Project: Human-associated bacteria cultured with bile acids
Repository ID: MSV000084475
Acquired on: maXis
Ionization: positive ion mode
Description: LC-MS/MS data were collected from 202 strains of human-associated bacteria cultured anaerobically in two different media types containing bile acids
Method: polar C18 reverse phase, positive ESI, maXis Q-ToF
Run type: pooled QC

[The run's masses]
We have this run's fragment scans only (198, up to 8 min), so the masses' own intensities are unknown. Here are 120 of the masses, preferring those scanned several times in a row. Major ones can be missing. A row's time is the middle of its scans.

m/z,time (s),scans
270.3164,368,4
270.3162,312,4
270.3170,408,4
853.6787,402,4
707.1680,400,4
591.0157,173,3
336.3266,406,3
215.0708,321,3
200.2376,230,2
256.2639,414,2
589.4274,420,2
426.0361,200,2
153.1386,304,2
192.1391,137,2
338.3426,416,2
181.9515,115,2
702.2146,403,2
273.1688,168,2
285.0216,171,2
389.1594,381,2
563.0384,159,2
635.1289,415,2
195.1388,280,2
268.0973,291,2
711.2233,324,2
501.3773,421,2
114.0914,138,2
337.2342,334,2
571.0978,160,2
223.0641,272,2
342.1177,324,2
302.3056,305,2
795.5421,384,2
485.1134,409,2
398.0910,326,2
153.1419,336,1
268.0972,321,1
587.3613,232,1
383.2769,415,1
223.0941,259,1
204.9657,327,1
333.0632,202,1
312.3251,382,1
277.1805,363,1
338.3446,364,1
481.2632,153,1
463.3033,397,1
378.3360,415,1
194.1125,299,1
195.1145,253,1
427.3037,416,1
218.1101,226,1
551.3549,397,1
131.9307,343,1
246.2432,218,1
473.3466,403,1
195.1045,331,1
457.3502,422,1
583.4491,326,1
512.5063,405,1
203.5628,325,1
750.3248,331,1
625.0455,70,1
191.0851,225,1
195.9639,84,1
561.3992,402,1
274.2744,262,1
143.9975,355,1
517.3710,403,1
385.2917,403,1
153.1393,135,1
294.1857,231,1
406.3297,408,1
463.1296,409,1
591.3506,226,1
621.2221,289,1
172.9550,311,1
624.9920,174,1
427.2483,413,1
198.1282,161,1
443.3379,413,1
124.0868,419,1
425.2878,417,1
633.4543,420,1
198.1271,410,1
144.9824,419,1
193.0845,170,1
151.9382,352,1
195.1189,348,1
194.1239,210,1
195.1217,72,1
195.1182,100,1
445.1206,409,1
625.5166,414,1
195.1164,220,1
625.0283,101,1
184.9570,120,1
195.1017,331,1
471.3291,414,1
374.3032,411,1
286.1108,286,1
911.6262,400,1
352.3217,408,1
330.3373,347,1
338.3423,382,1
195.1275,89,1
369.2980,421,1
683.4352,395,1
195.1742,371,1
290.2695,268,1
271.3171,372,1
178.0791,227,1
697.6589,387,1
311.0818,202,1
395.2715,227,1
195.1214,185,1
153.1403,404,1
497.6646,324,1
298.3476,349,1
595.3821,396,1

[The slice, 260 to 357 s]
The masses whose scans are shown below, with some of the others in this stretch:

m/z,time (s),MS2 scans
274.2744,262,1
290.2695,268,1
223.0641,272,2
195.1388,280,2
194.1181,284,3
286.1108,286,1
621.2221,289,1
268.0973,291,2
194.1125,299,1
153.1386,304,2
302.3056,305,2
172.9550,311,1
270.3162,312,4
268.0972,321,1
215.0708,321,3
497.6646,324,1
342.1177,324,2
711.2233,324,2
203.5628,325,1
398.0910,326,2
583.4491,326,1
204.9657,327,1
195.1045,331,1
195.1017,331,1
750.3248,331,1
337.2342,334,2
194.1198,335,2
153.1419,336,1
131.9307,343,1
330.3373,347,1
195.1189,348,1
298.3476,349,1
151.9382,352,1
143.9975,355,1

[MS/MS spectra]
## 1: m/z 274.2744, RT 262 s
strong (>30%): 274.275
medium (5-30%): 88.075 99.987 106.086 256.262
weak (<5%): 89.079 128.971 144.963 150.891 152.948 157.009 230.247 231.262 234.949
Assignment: Composition C16H36NO2+; not identified further.

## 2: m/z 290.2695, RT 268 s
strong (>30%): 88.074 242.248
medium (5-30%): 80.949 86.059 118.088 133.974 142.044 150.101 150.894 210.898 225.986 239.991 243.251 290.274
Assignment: Tentative composition C16H36NO3+. Estimated probability 0.72.
Fragment ions:
- 86.059: C4H8NO+
- 242.248: C15H32NO+ (loss of CH4O2)

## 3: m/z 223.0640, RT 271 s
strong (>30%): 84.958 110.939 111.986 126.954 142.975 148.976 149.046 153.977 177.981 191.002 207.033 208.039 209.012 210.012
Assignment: Tentative composition C9H19S3+. This scan alone may not settle the call. Much of the strong signal is not assigned to this ion.

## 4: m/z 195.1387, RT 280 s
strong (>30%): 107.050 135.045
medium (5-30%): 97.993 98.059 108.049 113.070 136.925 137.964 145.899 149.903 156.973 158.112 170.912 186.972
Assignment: Tentative composition C12H19O2+. This scan alone may not settle the call. Much of the strong signal is not assigned to this ion.

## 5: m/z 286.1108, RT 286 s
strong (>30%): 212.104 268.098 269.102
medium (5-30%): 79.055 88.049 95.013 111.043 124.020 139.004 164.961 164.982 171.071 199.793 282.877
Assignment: Small ions: 95.013 C5H3O2+, 79.055 C6H7+.

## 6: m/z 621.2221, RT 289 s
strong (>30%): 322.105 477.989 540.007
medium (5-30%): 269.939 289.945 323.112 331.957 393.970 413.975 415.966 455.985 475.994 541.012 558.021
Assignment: Tentative composition C34H34N2NaO8+. This scan alone may not settle the call. Much of the strong signal is not assigned to this ion.

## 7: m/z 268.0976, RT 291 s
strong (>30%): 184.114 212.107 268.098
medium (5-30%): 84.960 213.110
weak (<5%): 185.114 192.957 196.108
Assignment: Composition C16H14NO3+; not identified further. This scan alone may not settle the call.

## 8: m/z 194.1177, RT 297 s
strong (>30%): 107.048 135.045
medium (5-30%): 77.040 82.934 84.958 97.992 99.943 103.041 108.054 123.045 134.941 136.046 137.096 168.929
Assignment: Composition C11H16NO2+; not identified further. This scan alone may not settle the call.

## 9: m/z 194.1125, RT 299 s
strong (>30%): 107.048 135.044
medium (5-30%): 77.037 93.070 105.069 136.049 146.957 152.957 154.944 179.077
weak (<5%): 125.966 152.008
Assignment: Not annotated.

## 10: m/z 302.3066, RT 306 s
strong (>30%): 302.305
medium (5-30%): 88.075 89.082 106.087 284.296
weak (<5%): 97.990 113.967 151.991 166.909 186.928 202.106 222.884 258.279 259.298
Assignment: Tentative composition C18H40NO2+. Estimated probability 0.86.
Fragment ions:
- 88.075: C4H10NO+
- 106.087: C4H12NO2+
- 258.279: C16H36NO+ (loss of C2H4O)
- 284.296: C18H38NO+ (loss of H2O)
- 302.305: C18H40NO2+ (precursor)

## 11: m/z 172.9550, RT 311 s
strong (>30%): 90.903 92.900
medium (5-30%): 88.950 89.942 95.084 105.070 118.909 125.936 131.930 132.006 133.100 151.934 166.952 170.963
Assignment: Likely inorganic or metal-containing ion. Estimated probability 0.80.

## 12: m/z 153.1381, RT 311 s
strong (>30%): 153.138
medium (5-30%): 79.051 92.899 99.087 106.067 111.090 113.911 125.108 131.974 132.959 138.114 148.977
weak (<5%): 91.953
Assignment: Composition C9H17N2+; not identified further. This scan alone may not settle the call.

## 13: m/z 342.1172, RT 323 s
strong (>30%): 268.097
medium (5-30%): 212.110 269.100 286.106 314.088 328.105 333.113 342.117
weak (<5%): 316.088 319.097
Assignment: Formula candidates: C19H20NO3S+ 0.31.

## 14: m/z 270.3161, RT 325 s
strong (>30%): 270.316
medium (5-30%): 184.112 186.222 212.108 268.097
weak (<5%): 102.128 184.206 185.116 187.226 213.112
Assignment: Composition C18H40N+; not identified further. This scan alone may not settle the call.

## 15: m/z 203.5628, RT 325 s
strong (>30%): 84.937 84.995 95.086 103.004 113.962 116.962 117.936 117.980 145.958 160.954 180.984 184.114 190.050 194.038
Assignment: Not annotated.

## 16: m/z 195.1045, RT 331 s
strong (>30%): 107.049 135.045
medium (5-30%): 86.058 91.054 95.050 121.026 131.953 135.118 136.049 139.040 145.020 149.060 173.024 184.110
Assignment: No annotation.

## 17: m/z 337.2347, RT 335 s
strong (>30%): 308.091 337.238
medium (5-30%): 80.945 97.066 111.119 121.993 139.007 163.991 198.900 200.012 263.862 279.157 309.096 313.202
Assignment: Small ions: 97.066 C6H9O+.

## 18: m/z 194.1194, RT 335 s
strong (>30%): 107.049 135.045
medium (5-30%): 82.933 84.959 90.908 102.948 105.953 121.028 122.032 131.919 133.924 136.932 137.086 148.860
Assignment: Losses from the precursor: C3H9N to 135.045. Small ions: 107.049 C7H7O+.

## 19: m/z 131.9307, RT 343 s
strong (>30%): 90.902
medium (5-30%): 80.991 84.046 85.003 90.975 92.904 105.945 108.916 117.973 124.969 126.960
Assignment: Likely inorganic or metal-containing ion. Estimated probability 0.80.

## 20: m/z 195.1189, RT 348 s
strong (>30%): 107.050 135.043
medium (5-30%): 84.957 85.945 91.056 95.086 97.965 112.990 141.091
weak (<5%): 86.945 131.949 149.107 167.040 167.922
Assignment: Unknown.

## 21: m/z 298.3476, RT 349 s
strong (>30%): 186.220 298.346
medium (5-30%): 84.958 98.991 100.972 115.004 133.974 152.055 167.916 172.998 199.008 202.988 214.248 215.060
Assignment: Tentative composition C20H44N+.

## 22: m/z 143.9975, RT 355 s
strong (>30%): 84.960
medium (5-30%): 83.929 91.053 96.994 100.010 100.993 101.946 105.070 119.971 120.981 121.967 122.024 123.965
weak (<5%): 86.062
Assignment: Likely inorganic or metal-containing ion. Estimated probability 0.65.

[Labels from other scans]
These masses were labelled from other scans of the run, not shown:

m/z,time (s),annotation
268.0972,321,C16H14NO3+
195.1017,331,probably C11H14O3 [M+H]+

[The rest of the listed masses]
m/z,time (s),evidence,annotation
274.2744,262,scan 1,probably C16H36NO2+
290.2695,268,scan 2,tentatively C16H36NO3+
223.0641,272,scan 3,tentatively C9H19S3+ (the spectrum may be mixed)
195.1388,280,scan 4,tentatively C12H19O2+ (the spectrum may be mixed)
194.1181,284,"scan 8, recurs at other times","probably C11H16NO2+ (perhaps background, or a peak's tail)"
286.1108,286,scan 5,no label
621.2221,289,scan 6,tentatively C34H34N2NaO8+ (the spectrum may be mixed)
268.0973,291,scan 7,probably C16H14NO3+
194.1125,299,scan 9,no label
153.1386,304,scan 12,probably C9H17N2+
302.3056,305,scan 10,tentatively C18H40NO2+
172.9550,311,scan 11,probably an inorganic or metal-containing ion
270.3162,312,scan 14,probably C18H40N+
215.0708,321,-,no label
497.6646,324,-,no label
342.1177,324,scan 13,no label
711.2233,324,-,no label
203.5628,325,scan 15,no label
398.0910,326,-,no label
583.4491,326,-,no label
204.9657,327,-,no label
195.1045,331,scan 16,no label
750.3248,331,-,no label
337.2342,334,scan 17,no label
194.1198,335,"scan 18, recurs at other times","no label (perhaps background, or a peak's tail)"
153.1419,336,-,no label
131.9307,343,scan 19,probably an inorganic or metal-containing ion
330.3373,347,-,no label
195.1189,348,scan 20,no label
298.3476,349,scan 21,tentatively C20H44N+
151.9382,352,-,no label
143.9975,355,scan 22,probably an inorganic or metal-containing ion